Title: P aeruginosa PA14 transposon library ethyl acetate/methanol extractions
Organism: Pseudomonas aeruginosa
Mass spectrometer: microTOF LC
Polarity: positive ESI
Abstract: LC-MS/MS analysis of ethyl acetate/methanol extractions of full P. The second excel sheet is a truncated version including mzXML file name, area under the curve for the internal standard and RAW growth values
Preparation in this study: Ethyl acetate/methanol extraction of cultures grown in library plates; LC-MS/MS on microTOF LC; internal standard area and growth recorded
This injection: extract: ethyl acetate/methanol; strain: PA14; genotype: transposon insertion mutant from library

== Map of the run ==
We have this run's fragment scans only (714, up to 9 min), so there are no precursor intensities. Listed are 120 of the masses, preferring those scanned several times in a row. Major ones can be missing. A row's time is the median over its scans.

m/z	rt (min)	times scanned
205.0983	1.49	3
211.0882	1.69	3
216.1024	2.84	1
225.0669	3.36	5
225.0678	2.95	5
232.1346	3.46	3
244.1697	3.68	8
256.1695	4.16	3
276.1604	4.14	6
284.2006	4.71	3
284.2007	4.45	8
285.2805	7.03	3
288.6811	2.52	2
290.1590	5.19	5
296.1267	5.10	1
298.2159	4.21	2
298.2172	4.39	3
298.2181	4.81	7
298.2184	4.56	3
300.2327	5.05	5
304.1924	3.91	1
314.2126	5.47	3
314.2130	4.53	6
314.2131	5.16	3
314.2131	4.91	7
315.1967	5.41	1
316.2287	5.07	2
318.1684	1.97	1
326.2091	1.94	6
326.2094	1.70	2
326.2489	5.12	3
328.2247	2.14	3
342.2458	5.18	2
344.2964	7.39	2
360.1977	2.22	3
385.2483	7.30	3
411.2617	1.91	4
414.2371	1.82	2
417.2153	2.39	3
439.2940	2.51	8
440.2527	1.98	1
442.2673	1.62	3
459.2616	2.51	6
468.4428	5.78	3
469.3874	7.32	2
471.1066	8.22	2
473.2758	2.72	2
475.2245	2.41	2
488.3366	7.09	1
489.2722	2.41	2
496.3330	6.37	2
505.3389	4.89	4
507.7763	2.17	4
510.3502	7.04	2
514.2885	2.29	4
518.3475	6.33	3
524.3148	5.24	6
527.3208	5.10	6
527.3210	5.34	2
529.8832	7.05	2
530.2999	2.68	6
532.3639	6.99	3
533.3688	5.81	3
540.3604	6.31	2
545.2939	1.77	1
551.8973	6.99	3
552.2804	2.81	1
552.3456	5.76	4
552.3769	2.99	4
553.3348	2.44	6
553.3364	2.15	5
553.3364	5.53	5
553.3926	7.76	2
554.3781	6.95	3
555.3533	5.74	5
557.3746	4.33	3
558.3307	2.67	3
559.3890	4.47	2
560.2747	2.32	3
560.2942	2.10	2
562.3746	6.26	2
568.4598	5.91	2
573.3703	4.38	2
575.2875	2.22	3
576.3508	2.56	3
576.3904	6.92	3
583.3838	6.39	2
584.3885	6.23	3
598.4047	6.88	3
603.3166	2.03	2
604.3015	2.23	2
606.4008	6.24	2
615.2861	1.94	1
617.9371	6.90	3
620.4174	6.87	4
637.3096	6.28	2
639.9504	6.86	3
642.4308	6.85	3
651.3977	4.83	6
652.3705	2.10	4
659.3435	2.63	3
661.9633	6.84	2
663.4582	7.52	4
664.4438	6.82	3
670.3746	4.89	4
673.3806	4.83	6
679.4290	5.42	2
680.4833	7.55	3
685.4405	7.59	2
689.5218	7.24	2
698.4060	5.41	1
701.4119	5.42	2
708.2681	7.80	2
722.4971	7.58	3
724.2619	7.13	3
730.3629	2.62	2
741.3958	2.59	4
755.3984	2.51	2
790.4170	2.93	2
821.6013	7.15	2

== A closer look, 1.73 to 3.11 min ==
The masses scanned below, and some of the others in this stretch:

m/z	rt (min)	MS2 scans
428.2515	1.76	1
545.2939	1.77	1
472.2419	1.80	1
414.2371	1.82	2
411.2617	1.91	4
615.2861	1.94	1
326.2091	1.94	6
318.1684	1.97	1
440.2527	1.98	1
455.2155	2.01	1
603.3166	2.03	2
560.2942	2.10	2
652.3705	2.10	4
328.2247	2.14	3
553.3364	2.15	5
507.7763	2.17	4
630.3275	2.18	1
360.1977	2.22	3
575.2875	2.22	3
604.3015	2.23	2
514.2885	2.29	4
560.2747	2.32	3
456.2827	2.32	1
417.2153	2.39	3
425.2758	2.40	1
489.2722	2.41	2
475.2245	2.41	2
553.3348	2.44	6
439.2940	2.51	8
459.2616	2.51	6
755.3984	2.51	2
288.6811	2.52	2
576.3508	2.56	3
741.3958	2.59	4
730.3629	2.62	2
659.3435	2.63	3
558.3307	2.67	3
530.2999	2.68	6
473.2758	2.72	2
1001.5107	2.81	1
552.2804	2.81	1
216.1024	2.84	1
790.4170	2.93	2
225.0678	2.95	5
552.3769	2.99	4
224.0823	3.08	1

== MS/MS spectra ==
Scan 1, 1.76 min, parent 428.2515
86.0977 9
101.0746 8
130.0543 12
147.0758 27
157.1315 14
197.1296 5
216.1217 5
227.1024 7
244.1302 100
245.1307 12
C19H34N5O6+; most likely C19H33N5O6 as [M+H]+. No structure assigned. Class: Polypeptides.
Chance of each structure for C19H33N5O6 [M+H]+:
  CCC(C)C(NC(=O)C(C)N)C(=O)N1CCCC1C(=O)NC(CCC(N)=O)C(=O)O (in silico) (0.14)
  CC(C)CC(NC(=O)C(C)N)C(=O)N1CCCC1C(=O)NC(CCC(N)=O)C(=O)O (in silico) (0.09)
  not listed (0.77)
Fragment ions:
  244.1302 C10H18N3O4+
  227.1024 C10H15N2O4+
  197.1296 C10H17N2O2+
  147.0758 C5H11N2O3+
  86.0977 C5H12N+

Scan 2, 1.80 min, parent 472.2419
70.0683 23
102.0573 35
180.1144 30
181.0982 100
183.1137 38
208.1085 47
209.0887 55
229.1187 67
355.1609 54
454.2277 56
C20H34N5O8+; most likely C20H33N5O8 as [M+H]+. No structure assigned.
Chance of each structure for C20H33N5O8 [M+H]+:
  CC(C)C(NC(=O)C(CCC(=O)O)NC(=O)C1CCCN1C(=O)C(N)CCC(N)=O)C(=O)O (in silico) (0.12)
  not listed (0.88)
Fragment ions:
  454.2277 C20H32N5O7+ loss of H2O
  355.1609 C15H23N4O6+
  229.1187 C10H17N2O4+
  209.0887 C5H13N4O5+
  208.1085 C10H14N3O2+
  183.1137 C9H15N2O2+
  181.0982 C9H13N2O2+

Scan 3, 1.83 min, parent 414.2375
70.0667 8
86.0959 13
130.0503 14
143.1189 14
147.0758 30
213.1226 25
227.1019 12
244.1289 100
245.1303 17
C18H32N5O6+; most likely C18H31N5O6 as [M+H]+. No structure assigned. Class: Polypeptides.
Chance of each structure for C18H31N5O6 [M+H]+:
  CCC(C)C(NC(=O)CN)C(=O)N1CCCC1C(=O)NC(CCC(N)=O)C(=O)O (in silico) (0.12)
  CC(C)CC(NC(=O)CN)C(=O)N1CCCC1C(=O)NC(CCC(N)=O)C(=O)O (in silico) (0.08)
  not listed (0.80)
Fragment ions:
  244.1289 C10H18N3O4+
  227.1019 C10H15N2O4+
  213.1226 C10H17N2O3+
  147.0758 C5H11N2O3+
  143.1189 C7H15N2O+
  130.0503 C5H8NO3+
  86.0959 C5H12N+
  70.0667 C4H8N+

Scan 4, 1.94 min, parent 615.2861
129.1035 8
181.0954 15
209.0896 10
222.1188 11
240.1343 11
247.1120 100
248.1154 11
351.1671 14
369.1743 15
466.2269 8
C26H43N6O9S+; most likely C26H42N6O9S as [M+H]+. No structure assigned.
Chance of each structure for C26H42N6O9S [M+H]+:
  CSCCC(NC(=O)C1CCCN1C(=O)C(CCC(=O)O)NC(=O)C(CCCCN)NC(=O)C1CCC(=O)N1)C(=O)O (in silico) (0.23)
  not listed (0.77)
Fragment ions:
  240.1343 C11H18N3O3+
  222.1188 C6H16N5O4+
  129.1035 C6H13N2O+

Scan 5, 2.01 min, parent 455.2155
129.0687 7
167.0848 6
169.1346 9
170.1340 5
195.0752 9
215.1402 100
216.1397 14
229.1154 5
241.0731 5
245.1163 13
C20H31N4O8+; most likely C20H30N4O8 as [M+H]+. No structure assigned.
Chance of each structure for C20H30N4O8 [M+H]+:
  CC(C)C(NC(=O)C1CCCN1C(=O)C(CCC(=O)O)NC(=O)C1CCC(=O)N1)C(=O)O (in silico) (0.22)
  not listed (0.78)
Fragment ions:
  245.1163 C15H17O3+
  229.1154 C5H17N4O6+
  216.1397 C14H18NO+
  215.1402 C10H19N2O3+
  195.0752 C9H11N2O3+
  169.1346 C9H17N2O+
  167.0848 C13H11+
  129.0687 C10H9+

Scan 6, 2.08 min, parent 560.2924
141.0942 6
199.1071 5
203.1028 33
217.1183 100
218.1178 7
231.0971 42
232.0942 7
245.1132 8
C24H42N5O10+; most likely C24H41N5O10 as [M+H]+. No structure assigned. Class: Polypeptides.
Chance of each structure for C24H41N5O10 [M+H]+:
  CCC(C)C(NC(=O)C(CCC(=O)O)NC(=O)C(N)C(C)O)C(=O)N1CCCC1C(=O)NC(C(=O)O)C(C)O (in silico) (0.10)
  CC(C)CC(NC(=O)C(CCC(=O)O)NC(=O)C(N)C(C)O)C(=O)N1CCCC1C(=O)NC(C(=O)O)C(C)O (in silico) (0.04)
  not listed (0.86)
Fragment ions:
  245.1132 C10H17N2O5+
  231.0971 C9H15N2O5+
  218.1178 C13H16NO2+
  217.1183 C9H17N2O4+
  203.1028 C8H15N2O4+
  199.1071 C9H15N2O3+

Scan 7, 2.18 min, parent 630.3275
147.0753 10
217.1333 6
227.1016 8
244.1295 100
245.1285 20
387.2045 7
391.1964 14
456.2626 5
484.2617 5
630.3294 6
C30H44N7O8+; most likely C30H43N7O8 as [M+H]+. No structure assigned. Class: Polypeptides.
Chance of each structure for C30H43N7O8 [M+H]+:
  NCCCCC(NC(=O)C1CCC(=O)N1)C(=O)NC(Cc1ccccc1)C(=O)N1CCCC1C(=O)NC(CCC(N)=O)C(=O)O (in silico) (0.23)
  not listed (0.77)
Fragment ions:
  630.3294 C30H44N7O8+ (precursor)
  245.1285 C14H17N2O2+
  217.1333 C13H17N2O+
  147.0753 C5H11N2O3+

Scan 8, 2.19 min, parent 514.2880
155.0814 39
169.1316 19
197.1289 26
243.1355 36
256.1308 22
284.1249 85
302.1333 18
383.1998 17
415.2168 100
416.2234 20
C23H40N5O8+; most likely C23H39N5O8 as [M+H]+. No structure assigned.
Fragment ions:
  416.2234 C20H34NO8+ loss of C3H6N4
  415.2168 C18H31N4O7+ loss of C5H9NO
  383.1998 C22H27N2O4+
  284.1249 C12H18N3O5+
  197.1289 C10H17N2O2+
  155.0814 C7H11N2O2+

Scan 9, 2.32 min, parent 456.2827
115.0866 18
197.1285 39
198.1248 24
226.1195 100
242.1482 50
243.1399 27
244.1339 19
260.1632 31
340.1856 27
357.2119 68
C21H38N5O6+; most likely C21H37N5O6 as [M+H]+. No structure assigned.
Chance of each structure for C21H37N5O6 [M+H]+:
  CC(C)CC(NC(=O)C(CCC(N)=O)NC(=O)C1CCCN1C(=O)C(N)C(C)C)C(=O)O (in silico) (0.15)
  CCC(C)C(NC(=O)C(CCC(N)=O)NC(=O)C1CCCN1C(=O)C(N)C(C)C)C(=O)O (in silico) (0.05)
  not listed (0.80)
Fragment ions:
  357.2119 C16H29N4O5+ loss of C5H9NO
  340.1856 C16H26N3O5+
  244.1339 C15H18NO2+
  243.1399 C16H19O2+
  226.1195 C10H16N3O3+
  198.1248 C9H16N3O2+
  197.1285 C10H17N2O2+
  115.0866 C5H11N2O+

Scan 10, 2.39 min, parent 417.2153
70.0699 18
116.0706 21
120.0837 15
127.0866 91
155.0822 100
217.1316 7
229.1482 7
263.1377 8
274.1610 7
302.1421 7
C21H29N4O5+; most likely C21H28N4O5 as [M+H]+. No structure assigned. Class: Polypeptides.
Chance of each structure for C21H28N4O5 [M+H]+:
  NC(Cc1ccccc1)C(=O)N1CCCC1C(=O)NCC(=O)N1CCCC1C(=O)O (0.34)
  NCC(=O)N1CCCC1C(=O)NC(Cc1ccccc1)C(=O)N1CCCC1C(=O)O (in silico) (0.12)
  not listed (0.54)
Fragment ions:
  274.1610 C20H20N+
  155.0822 C7H11N2O2+
  127.0866 C6H11N2O+
  116.0706 C5H10NO2+

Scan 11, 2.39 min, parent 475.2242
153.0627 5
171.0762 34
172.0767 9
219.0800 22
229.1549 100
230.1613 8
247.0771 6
C20H35N4O7S+; most likely C20H34N4O7S as [M+H]+. No structure assigned.
Chance of each structure for C20H34N4O7S [M+H]+:
  CCC(C)C(NC(=O)C1CCCN1C(=O)C(CCSC)NC(=O)C(N)CC(=O)O)C(=O)O (in silico) (0.09)
  CSCCC(NC(=O)C(N)CC(=O)O)C(=O)N1CCCC1C(=O)NC(CC(C)C)C(=O)O (in silico) (0.03)
  not listed (0.88)
Fragment ions:
  229.1549 C11H21N2O3+
  171.0762 C7H11N2O3+

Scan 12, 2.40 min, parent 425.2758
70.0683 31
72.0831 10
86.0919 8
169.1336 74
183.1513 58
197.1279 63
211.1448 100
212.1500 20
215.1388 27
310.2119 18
C21H37N4O5+; most likely C21H36N4O5 as [M+H]+. No structure assigned.
Chance of each structure for C21H36N4O5 [M+H]+:
  CC(C)CC(N)C(=O)N1CCCC1C(=O)NC(C(=O)N1CCCC1C(=O)O)C(C)C (in silico) (0.14)
  CCC(C)C(N)C(=O)N1CCCC1C(=O)NC(C(=O)N1CCCC1C(=O)O)C(C)C (in silico) (0.04)
  not listed (0.82)
Fragment ions:
  310.2119 C16H28N3O3+
  215.1388 C10H19N2O3+
  211.1448 C11H19N2O2+
  197.1279 C10H17N2O2+
  183.1513 C10H19N2O+
  169.1336 C9H17N2O+

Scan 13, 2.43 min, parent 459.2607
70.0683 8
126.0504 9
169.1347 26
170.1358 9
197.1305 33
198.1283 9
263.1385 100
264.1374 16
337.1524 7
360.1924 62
C24H35N4O5+; most likely C24H34N4O5 as [M+H]+. No structure assigned. Class: Polypeptides.
Chance of each structure for C24H34N4O5 [M+H]+:
  CC(C)C(N)C(=O)N1CCCC1C(=O)N1CCCC1C(=O)NC(Cc1ccccc1)C(=O)O (in silico) (0.23)
  not listed (0.77)
Fragment ions:
  360.1924 C19H26N3O4+ loss of C5H9NO
  337.1524 C15H21N4O5+
  263.1385 C14H19N2O3+
  198.1283 C14H16N+
  169.1347 C9H17N2O+

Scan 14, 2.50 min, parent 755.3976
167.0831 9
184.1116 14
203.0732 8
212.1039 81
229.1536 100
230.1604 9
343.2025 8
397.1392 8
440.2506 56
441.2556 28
C33H55N8O12+; most likely C33H54N8O12 as [M+H]+. No structure assigned.
Fragment ions:
  230.1604 C9H20N5O2+
  212.1039 C9H14N3O3+
  184.1116 C13H14N+
  167.0831 C8H11N2O2+

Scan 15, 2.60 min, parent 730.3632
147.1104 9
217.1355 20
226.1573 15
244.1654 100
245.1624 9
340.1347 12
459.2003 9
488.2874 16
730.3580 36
C35H52N7O8S+; most likely C35H51N7O8S as [M+H]+. No structure assigned. Class: Polypeptides.
Chance of each structure for C35H51N7O8S [M+H]+:
  CSCCC(NC(=O)C1CCC(=O)N1)C(=O)N1CCCC1C(=O)NC(Cc1ccccc1)C(=O)N1CCCC1C(=O)NC(CCCCN)C(=O)O (in silico) (0.22)
  not listed (0.78)
Fragment ions:
  730.3580 C35H52N7O8S+ (precursor)
  244.1654 C11H22N3O3+

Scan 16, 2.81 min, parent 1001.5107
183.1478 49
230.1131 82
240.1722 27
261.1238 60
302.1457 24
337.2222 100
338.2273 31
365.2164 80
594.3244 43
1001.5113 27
C50H69N10O12+; most likely C50H68N10O12 as [M+H]+. No structure assigned.
Chance of each structure for C50H68N10O12 [M+H]+:
  CCC(C)C(NC(=O)C1CCCN1C(=O)CNC(=O)C1CCCN1C(=O)C(Cc1ccccc1)NC(=O)C1CCCN1C(=O)C(N)Cc1ccc(O)cc1)C(=O)N1CCCC1C(=O)NC(CC(N)=O)C(=O)O (0.48)
  not listed (0.52)

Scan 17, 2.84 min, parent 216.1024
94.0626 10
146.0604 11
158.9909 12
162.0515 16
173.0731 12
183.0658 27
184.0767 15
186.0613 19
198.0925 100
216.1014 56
Ion formula C13H14NO2+; adduct and structure open.
Fragment ions:
  216.1014 C13H14NO2+ (precursor)
  198.0925 C13H12NO+ loss of H2O
  184.0767 C12H10NO+ loss of CH4O
  146.0604 C9H8NO+ loss of C4H6O

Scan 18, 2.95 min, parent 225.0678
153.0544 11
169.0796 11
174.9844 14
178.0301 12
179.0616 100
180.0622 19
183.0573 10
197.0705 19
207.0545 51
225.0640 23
phenazine-1-carboxylic acid, O=C(O)c1cccc2nc3ccccc3nc12; C13H8N2O2, [M+H]+. No standard was run. Class: Diazanaphthalenes.
Chance of each structure for C13H8N2O2 [M+H]+:
  phenazine-1-carboxylic acid, O=C(O)c1cccc2nc3ccccc3nc12 (0.91)
  not listed (0.09)
Fragment ions:
  225.0640 C13H9N2O2+ (precursor)
  207.0545 C13H7N2O+ loss of H2O
  197.0705 C12H9N2O+ loss of CO
  183.0573 C11H7N2O+ loss of C2H2O
  179.0616 C12H7N2+ loss of CH2O2

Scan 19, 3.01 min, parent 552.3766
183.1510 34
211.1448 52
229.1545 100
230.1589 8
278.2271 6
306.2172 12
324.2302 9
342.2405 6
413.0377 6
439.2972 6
C28H50N5O6+; most likely C28H49N5O6 as [M+H]+. No structure assigned.
Chance of each structure for C28H49N5O6 [M+H]+:
  CC(C)CC(N)C(=O)N1CCCC1C(=O)NC(CC(C)C)C(=O)N1CCCC1C(=O)NC(CC(C)C)C(=O)O (0.33)
  CCC(C)C(N)C(=O)N1CCCC1C(=O)NC(C(=O)N1CCCC1C(=O)NC(C(=O)O)C(C)CC)C(C)CC (in silico) (0.10)
  not listed (0.57)
Fragment ions:
  439.2972 C27H39N2O3+
  324.2302 C17H30N3O3+
  229.1545 C11H21N2O3+
  211.1448 C11H19N2O2+
  183.1510 C10H19N2O+

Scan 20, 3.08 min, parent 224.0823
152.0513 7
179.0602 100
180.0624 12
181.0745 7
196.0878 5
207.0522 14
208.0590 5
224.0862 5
phenazine-1-carboxamide, NC(=O)c1cccc2nc3ccccc3nc12; C13H9N3O, [M+H]+. No standard was run. Class: Diazanaphthalenes.
Chance of each structure for C13H9N3O [M+H]+:
  phenazine-1-carboxamide, NC(=O)c1cccc2nc3ccccc3nc12 (0.94)
  not listed (0.06)
Fragment ions:
  196.0878 C12H10N3+ loss of CO
  181.0745 C12H9N2+ loss of HNCO
  179.0602 C12H7N2+ loss of CH3NO
  152.0513 C11H6N+ loss of C2H4N2O

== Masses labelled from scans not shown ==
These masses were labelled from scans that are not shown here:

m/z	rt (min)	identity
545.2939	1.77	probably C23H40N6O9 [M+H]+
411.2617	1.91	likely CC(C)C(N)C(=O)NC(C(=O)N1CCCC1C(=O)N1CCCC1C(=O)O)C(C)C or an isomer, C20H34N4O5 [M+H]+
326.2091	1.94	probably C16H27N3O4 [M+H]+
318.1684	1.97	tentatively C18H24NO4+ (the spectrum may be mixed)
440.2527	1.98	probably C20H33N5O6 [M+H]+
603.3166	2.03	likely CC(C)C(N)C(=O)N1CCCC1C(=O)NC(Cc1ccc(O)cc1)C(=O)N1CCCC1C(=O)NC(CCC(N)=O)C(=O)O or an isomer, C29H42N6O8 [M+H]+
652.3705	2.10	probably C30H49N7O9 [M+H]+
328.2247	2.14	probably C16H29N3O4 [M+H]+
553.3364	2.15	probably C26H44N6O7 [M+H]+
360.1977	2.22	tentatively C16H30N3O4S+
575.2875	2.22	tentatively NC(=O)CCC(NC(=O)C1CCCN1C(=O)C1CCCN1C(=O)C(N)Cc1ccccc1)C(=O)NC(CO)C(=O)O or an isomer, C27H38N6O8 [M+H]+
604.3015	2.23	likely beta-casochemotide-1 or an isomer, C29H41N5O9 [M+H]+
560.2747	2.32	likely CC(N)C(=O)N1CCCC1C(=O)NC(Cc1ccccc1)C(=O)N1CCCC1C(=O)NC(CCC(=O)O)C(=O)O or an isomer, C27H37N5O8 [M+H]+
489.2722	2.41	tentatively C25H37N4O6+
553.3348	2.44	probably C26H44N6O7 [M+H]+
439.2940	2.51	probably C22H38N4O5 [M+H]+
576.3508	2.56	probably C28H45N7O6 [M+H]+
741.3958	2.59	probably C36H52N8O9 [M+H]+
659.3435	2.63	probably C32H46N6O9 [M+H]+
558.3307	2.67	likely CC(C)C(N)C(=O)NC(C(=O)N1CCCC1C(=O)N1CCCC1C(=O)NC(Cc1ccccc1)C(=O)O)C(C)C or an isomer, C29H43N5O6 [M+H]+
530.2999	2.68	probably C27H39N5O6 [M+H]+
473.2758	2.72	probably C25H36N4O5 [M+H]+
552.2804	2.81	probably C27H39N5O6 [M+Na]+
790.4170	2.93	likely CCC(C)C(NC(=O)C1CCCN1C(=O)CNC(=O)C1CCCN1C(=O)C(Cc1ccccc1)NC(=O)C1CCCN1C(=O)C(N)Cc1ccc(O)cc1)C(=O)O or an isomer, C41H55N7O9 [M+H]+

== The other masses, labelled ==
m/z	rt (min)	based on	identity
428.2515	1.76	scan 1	probably C19H33N5O6 [M+H]+
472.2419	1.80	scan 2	probably C20H33N5O8 [M+H]+
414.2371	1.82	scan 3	probably C18H31N5O6 [M+H]+
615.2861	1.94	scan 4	probably C26H42N6O9S [M+H]+
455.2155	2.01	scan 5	probably C20H30N4O8 [M+H]+
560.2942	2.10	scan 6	probably C24H41N5O10 [M+H]+
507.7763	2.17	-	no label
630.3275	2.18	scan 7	probably C30H43N7O8 [M+H]+
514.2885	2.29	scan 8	probably C23H39N5O8 [M+H]+
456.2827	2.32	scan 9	probably C21H37N5O6 [M+H]+
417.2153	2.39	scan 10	probably C21H28N4O5 [M+H]+
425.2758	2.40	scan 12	probably C21H36N4O5 [M+H]+
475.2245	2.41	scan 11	probably C20H34N4O7S [M+H]+
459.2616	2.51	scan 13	probably C24H34N4O5 [M+H]+
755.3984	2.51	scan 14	probably C33H54N8O12 [M+H]+
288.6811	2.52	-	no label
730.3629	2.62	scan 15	probably C35H51N7O8S [M+H]+
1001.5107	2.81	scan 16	probably C50H68N10O12 [M+H]+
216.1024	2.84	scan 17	C13H14NO2+
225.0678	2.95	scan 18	phenazine-1-carboxylic acid, C13H8N2O2 [M+H]+
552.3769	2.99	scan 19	probably C28H49N5O6 [M+H]+
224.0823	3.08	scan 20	phenazine-1-carboxamide, C13H9N3O [M+H]+